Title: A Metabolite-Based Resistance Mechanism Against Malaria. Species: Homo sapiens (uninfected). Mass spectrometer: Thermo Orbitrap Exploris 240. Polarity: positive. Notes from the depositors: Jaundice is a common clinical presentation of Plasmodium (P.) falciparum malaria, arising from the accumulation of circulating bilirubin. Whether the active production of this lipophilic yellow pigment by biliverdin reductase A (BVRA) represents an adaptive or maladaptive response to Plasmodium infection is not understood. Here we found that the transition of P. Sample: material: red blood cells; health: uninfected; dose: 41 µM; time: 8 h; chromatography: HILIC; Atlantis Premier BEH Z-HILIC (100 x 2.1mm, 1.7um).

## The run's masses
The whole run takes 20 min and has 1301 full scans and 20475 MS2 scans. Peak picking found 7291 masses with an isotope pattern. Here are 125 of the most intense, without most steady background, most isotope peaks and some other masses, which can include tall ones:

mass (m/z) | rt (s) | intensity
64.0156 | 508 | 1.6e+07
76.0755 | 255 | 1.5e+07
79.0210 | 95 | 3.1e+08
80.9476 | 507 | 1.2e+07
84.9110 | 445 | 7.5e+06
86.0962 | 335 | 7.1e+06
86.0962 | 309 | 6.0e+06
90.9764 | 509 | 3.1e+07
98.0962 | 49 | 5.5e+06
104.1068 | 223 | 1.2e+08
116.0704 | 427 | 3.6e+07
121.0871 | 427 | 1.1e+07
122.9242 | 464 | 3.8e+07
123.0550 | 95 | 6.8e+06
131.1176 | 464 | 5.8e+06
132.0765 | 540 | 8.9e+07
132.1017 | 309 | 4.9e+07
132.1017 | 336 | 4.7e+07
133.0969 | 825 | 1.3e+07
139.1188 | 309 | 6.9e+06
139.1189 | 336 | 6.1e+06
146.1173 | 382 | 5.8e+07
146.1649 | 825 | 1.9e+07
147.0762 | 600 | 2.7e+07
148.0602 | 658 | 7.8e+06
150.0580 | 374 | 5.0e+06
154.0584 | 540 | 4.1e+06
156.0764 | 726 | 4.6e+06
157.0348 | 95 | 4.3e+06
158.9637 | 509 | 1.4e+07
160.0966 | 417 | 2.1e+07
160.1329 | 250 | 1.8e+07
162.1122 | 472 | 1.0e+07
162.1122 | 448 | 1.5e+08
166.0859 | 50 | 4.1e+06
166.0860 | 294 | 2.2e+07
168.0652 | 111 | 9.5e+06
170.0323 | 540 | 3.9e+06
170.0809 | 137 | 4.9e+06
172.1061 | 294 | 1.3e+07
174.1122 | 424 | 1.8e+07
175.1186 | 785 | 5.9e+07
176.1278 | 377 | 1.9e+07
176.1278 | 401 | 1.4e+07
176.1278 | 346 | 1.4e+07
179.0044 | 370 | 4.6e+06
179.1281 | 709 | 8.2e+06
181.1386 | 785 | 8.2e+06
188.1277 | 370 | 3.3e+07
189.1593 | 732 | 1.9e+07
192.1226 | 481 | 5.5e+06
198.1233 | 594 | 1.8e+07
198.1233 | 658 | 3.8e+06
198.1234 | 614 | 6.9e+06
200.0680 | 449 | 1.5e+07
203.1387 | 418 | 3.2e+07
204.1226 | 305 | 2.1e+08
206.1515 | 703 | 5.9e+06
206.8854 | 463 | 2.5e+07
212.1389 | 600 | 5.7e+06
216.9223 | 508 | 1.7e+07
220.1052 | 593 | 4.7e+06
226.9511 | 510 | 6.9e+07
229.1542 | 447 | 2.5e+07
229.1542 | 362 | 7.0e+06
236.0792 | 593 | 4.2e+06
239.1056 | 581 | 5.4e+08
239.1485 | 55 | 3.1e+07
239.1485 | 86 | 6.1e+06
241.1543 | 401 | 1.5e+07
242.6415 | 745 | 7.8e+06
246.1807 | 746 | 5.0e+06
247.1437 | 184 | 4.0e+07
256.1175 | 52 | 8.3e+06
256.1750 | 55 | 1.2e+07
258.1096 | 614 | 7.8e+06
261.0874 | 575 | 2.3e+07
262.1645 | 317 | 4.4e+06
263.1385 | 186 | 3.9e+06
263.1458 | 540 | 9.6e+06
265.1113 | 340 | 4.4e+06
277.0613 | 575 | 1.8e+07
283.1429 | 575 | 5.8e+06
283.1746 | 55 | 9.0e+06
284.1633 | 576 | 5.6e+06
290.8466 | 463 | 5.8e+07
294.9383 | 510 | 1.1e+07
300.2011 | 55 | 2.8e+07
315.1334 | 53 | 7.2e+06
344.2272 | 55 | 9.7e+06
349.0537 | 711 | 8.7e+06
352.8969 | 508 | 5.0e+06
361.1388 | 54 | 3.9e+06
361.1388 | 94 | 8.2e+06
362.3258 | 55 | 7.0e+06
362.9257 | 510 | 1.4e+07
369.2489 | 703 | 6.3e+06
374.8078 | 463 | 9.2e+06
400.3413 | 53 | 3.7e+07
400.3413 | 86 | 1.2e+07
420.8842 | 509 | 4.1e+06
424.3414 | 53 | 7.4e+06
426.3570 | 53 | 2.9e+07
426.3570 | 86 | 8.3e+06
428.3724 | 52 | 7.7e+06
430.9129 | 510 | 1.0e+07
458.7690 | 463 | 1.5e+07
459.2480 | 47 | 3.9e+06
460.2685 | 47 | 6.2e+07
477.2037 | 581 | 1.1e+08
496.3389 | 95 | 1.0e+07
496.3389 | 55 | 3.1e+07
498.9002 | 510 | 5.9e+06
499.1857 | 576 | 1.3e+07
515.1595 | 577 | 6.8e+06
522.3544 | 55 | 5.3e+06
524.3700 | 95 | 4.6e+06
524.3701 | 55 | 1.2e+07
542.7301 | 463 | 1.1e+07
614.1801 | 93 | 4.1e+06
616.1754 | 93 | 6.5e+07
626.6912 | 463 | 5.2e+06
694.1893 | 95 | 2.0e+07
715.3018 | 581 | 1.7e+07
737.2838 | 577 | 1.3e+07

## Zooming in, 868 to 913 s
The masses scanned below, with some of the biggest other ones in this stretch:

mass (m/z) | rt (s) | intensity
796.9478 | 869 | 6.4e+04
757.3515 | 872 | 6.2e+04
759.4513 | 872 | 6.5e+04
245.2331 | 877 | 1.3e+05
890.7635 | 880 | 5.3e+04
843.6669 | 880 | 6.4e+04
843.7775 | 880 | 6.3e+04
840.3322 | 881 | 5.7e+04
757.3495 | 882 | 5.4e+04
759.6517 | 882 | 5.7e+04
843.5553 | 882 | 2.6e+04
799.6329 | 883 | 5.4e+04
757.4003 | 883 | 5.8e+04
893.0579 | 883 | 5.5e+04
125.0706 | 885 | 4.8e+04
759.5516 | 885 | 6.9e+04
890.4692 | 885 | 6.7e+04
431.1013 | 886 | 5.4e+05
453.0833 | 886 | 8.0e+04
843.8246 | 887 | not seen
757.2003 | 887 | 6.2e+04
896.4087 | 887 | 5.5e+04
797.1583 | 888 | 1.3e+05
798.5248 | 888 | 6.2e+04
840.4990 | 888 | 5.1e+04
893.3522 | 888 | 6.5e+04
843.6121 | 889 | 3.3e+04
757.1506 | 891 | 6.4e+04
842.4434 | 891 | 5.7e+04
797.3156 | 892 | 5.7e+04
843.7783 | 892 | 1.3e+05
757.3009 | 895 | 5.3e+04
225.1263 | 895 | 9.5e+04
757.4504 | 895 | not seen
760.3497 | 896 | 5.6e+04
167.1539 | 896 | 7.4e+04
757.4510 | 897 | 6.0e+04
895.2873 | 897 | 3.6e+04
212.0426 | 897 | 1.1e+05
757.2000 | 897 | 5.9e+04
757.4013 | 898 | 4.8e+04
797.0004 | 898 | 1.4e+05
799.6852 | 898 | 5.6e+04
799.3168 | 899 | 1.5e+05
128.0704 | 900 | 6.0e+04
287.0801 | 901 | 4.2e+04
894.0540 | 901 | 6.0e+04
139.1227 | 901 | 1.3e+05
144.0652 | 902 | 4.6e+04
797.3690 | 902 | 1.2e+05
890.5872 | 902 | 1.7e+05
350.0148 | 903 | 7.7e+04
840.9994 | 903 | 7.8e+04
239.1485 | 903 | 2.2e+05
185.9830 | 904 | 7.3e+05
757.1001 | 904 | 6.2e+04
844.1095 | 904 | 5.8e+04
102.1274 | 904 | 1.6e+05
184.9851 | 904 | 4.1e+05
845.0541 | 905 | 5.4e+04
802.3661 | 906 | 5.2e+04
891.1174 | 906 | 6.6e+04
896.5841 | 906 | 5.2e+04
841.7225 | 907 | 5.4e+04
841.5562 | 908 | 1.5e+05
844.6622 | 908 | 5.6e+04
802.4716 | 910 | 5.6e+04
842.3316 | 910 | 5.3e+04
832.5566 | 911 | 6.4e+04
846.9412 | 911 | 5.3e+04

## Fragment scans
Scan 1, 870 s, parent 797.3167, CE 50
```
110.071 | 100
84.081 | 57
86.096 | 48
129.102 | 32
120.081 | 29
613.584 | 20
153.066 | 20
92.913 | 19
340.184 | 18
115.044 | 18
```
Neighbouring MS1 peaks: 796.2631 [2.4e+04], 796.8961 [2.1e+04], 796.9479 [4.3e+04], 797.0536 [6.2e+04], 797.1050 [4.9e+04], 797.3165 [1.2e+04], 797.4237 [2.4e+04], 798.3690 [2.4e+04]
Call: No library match. Formula: undetermined. The spectrum may be mixed.

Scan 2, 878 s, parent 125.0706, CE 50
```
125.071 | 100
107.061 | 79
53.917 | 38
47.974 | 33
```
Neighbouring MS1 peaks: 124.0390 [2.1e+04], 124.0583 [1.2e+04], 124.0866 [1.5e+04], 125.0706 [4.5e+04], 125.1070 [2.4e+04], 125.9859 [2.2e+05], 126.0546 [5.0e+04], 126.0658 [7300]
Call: C6H9N2O+; most likely C6H8N2O as [M+H]+. No structure assigned.
Candidates for C6H8N2O [M+H]+, with the chance of each:
4-aminopyridine-3-methanol, Nc1ccncc1CO (0.12)
(2-amino-3-pyridinyl)methanol, Nc1ncccc1CO (0.06)
1H-1,4-diazepin-6-ylmethanol, OCC1=CNC=CN=C1 (0.04)
something else (0.78)

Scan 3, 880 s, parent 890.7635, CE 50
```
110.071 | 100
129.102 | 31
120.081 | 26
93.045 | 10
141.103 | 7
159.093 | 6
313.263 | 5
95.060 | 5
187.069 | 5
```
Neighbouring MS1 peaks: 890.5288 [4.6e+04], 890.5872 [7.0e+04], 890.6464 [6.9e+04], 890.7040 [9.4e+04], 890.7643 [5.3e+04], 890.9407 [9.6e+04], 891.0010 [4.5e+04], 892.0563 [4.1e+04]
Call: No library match. Formula: undetermined. The spectrum may be mixed.

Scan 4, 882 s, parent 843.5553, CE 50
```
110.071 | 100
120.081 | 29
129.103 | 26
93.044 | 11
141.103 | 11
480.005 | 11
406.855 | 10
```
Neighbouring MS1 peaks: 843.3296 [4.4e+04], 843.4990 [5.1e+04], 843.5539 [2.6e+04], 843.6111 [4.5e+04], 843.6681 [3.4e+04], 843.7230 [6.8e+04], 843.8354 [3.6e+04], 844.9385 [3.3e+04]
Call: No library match. Formula: undetermined. The spectrum may be mixed.

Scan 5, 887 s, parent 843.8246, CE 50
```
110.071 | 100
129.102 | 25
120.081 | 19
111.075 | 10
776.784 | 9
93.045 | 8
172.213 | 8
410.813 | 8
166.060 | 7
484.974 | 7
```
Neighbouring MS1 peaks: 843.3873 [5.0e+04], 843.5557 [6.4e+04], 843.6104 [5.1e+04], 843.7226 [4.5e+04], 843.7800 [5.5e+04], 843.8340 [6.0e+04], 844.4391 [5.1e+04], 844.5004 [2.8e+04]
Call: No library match. Formula: undetermined.

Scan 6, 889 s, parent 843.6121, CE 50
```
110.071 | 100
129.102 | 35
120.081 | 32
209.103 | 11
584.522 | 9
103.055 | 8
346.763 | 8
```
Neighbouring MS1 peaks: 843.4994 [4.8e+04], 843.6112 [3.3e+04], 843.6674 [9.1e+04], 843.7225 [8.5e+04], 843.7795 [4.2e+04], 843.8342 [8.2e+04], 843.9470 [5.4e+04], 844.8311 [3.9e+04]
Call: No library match. Formula: undetermined. The spectrum may be mixed.

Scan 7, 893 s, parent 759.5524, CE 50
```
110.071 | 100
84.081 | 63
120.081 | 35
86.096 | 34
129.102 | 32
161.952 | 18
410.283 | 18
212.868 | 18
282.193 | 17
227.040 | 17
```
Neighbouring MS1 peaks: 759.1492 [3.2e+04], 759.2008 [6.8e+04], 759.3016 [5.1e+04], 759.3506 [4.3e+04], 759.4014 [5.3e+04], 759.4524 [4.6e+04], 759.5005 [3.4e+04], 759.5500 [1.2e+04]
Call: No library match. Formula: undetermined. The spectrum may be mixed.

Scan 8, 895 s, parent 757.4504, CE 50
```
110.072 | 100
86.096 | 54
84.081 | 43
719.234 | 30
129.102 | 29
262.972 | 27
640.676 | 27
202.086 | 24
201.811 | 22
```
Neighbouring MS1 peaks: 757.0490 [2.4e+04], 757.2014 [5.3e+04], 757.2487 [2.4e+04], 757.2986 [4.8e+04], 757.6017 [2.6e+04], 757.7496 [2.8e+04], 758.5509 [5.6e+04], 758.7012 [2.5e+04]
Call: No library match. Formula: undetermined.

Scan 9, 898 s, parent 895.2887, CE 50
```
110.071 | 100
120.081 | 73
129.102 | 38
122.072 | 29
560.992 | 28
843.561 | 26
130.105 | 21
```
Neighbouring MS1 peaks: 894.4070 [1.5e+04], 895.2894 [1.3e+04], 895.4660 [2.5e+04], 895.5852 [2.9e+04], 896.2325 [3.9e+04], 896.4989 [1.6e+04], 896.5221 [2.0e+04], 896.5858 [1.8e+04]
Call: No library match. Formula: undetermined. The spectrum may be mixed.

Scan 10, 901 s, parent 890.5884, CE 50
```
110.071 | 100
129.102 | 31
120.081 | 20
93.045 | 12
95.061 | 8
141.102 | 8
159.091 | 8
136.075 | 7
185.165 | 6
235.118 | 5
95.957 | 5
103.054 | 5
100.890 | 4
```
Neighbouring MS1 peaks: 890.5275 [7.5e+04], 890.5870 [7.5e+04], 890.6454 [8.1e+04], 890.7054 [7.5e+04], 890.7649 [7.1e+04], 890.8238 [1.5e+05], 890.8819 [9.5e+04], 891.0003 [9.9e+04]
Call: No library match. Formula: undetermined. The spectrum may be mixed.

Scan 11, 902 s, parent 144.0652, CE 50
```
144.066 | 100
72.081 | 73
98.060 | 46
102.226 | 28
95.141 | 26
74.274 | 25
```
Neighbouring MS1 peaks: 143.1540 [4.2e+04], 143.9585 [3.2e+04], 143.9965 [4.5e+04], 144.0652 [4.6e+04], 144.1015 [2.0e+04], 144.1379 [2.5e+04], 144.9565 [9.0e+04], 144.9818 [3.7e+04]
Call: C6H10NO3+; most likely C6H9NO3 as [M+H]+. No structure assigned. A better scan would help confirm this. The spectrum may be mixed.
Candidates for C6H9NO3 [M+H]+, with the chance of each:
Trimethadione, CN1C(=O)OC(C)(C)C1=O (0.34)
something else (0.66)

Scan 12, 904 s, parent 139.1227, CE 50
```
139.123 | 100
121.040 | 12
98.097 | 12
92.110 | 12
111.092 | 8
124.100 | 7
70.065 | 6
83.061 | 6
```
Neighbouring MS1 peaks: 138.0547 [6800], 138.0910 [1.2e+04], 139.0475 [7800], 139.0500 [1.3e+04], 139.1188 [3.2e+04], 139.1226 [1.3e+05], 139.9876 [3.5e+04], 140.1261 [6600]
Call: Composition C8H15N2+; not identified further.

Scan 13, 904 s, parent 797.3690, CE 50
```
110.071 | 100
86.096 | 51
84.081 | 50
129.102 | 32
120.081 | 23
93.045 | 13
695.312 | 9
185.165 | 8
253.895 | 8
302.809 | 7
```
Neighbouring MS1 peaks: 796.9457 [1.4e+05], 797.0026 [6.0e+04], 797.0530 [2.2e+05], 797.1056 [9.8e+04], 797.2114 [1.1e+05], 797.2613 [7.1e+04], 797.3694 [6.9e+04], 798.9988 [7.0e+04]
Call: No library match. Formula: undetermined. The spectrum may be mixed.

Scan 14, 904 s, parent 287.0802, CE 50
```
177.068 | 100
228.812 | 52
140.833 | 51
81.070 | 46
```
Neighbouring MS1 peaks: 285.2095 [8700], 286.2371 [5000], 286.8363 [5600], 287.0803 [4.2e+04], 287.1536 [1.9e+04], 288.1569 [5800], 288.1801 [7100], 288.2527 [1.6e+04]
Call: Likely CCC1(COP(C)(=O)OC)COP(C)(=O)OC1 (C9H20O6P2, [M+H]+).
Candidates for C9H20O6P2 [M+H]+, with the chance of each:
CCC1(COP(C)(=O)OC)COP(C)(=O)OC1 (0.71)
something else (0.29)

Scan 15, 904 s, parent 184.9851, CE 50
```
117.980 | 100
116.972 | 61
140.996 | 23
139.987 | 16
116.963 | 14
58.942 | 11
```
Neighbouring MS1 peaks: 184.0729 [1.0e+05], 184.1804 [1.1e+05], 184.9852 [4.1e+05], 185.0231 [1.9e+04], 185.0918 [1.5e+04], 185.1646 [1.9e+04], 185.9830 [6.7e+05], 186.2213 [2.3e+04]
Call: Reads as inorganic or metal-containing ion.

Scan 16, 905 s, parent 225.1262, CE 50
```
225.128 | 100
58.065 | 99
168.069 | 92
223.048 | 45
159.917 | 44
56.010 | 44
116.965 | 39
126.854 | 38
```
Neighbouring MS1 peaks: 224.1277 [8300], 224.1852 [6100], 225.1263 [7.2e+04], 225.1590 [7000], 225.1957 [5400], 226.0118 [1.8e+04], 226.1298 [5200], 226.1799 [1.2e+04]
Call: Tentative composition C8H21N2O3S+. A better scan would help confirm this.

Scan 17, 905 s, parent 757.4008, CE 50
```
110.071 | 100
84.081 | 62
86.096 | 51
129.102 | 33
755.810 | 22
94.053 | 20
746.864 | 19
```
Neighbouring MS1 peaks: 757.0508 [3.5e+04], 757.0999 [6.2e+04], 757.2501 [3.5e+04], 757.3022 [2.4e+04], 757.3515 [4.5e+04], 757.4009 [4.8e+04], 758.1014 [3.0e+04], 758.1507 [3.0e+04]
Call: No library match. Formula: undetermined. The spectrum may be mixed.

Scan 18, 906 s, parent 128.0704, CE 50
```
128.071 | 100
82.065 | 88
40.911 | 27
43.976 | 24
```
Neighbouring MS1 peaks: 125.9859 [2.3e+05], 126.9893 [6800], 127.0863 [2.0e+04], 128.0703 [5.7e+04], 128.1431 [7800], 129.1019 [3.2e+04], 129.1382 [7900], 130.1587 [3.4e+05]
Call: C6H10NO2+; most likely C6H9NO2 as [M+H]+. No structure assigned.
Candidates for C6H9NO2 [M+H]+, with the chance of each:
2,3,4,5-tetrahydropyridine-2-carboxylic acid, O=C(O)C1CCCC=N1 (0.11)
4-Methylene-proline, C=C1CNC(C(=O)O)C1 (0.03)
something else (0.86)

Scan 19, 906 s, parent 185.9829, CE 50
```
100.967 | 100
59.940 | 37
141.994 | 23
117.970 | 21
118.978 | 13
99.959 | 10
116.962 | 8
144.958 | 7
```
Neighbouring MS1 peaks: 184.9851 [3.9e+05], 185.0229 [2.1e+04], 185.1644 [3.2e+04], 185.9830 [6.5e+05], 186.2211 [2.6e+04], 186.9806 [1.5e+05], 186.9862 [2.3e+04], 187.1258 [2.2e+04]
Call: Reads as inorganic or metal-containing ion.

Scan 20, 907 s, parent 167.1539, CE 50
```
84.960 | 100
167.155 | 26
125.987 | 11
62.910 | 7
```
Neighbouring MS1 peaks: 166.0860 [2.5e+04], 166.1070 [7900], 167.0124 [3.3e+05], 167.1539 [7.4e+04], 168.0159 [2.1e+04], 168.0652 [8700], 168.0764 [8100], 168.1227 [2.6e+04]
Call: Tentative composition C10H19N2+. Much of the strong signal is not assigned to this ion. The spectrum may be mixed.

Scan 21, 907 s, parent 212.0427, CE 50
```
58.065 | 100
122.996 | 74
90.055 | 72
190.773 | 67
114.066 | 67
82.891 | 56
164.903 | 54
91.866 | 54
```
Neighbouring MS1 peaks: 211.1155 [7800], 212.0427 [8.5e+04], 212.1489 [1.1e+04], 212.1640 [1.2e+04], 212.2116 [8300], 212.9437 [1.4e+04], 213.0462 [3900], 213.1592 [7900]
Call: Tentatively Phosphocreatine, CN(CC(=O)O)C(=N)NP(=O)(O)O (C4H10N3O5P, [M+H]+).
Candidates for C4H10N3O5P [M+H]+, with the chance of each:
Phosphocreatine, CN(CC(=O)O)C(=N)NP(=O)(O)O (0.69)
something else (0.31)

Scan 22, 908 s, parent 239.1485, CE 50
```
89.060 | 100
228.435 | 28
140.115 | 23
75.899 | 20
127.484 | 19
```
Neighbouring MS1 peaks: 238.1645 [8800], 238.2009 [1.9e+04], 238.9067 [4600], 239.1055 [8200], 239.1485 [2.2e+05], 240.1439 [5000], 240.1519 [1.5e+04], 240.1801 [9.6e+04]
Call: Tentatively pentaethylene glycol, OCCOCCOCCOCCOCCO (C10H22O6, [M+H]+).
Candidates for C10H22O6 [M+H]+, with the chance of each:
pentaethylene glycol, OCCOCCOCCOCCOCCO (0.52)
something else (0.48)

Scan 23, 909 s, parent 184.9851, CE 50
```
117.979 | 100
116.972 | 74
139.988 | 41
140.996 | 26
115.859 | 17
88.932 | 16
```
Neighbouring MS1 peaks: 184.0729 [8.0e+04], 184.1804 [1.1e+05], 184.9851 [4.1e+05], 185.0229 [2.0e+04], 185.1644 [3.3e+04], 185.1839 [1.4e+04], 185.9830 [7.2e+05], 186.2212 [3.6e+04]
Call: Reads as inorganic or metal-containing ion.

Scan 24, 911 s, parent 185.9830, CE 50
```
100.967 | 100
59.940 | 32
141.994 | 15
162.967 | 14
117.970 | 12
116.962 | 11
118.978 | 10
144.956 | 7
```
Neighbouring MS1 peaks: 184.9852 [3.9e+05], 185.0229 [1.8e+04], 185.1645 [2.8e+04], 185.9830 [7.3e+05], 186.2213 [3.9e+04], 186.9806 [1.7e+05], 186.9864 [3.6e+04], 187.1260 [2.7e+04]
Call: Reads as inorganic or metal-containing ion.

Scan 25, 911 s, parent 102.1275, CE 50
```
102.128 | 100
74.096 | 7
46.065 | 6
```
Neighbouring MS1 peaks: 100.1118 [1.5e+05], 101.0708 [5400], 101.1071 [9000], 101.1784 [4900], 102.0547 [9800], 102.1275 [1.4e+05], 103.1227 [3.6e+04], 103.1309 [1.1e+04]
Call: C6H16N+; most likely C6H15N as [M+H]+. No structure assigned. A better scan would help confirm this.
Candidates for C6H15N [M+H]+, with the chance of each:
Triethylamine, CCN(CC)CC (0.44)
hexylamine, CCCCCCN (0.06)
something else (0.50)

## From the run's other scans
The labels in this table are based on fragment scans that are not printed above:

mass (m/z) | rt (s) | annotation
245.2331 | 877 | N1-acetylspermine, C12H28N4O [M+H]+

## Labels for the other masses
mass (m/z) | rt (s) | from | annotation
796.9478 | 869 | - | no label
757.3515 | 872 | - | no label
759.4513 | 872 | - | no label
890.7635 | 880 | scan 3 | no label
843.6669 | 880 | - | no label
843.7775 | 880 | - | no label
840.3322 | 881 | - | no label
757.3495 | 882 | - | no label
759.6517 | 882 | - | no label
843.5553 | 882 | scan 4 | no label
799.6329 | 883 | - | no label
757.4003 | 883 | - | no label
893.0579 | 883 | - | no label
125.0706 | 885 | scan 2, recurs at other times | probably C6H8N2O [M+H]+ (perhaps background, or a peak's tail)
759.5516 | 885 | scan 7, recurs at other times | no label (perhaps background, or a peak's tail)
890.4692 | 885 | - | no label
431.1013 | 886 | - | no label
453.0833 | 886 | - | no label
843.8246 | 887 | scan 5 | no label
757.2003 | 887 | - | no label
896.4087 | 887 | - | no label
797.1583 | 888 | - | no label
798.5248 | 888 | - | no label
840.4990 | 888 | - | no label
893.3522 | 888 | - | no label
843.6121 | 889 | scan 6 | no label
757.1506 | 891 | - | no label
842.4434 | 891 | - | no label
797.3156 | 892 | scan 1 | no label
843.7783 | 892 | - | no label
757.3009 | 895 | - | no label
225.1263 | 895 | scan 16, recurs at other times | tentatively C8H21N2O3S+ (perhaps background, or a peak's tail)
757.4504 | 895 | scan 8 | no label
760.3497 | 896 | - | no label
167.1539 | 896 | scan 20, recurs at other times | tentatively C10H19N2+ (the spectrum may be mixed) (perhaps background, or a peak's tail)
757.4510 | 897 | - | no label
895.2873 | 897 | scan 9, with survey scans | probably an isotope peak of 893.2925
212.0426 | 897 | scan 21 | tentatively Phosphocreatine, C4H10N3O5P [M+H]+
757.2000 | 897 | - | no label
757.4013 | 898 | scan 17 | no label
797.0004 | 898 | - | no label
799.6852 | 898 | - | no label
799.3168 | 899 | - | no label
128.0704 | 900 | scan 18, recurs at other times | probably C6H9NO2 [M+H]+ (perhaps background, or a peak's tail)
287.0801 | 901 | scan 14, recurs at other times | likely CCC1(COP(C)(=O)OC)COP(C)(=O)OC1, C9H20O6P2 [M+H]+, usually a lab contaminant (perhaps background, or a peak's tail)
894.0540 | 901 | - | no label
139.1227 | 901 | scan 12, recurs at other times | C8H15N2+ (perhaps background, or a peak's tail)
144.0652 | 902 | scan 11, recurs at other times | probably C6H9NO3 [M+H]+ (the spectrum may be mixed) (perhaps background, or a peak's tail)
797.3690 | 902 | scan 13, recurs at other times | no label (perhaps background, or a peak's tail)
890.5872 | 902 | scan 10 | no label
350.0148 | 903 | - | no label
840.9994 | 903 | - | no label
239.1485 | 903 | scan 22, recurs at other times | tentatively pentaethylene glycol, C10H22O6 [M+H]+, usually a lab contaminant (perhaps background, or a peak's tail)
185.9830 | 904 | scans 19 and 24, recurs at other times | probably an inorganic or metal-containing ion (perhaps background, or a peak's tail)
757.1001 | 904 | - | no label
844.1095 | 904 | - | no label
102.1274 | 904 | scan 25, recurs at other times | probably C6H15N [M+H]+ (perhaps background, or a peak's tail)
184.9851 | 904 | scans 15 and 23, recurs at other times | probably an inorganic or metal-containing ion (perhaps background, or a peak's tail)
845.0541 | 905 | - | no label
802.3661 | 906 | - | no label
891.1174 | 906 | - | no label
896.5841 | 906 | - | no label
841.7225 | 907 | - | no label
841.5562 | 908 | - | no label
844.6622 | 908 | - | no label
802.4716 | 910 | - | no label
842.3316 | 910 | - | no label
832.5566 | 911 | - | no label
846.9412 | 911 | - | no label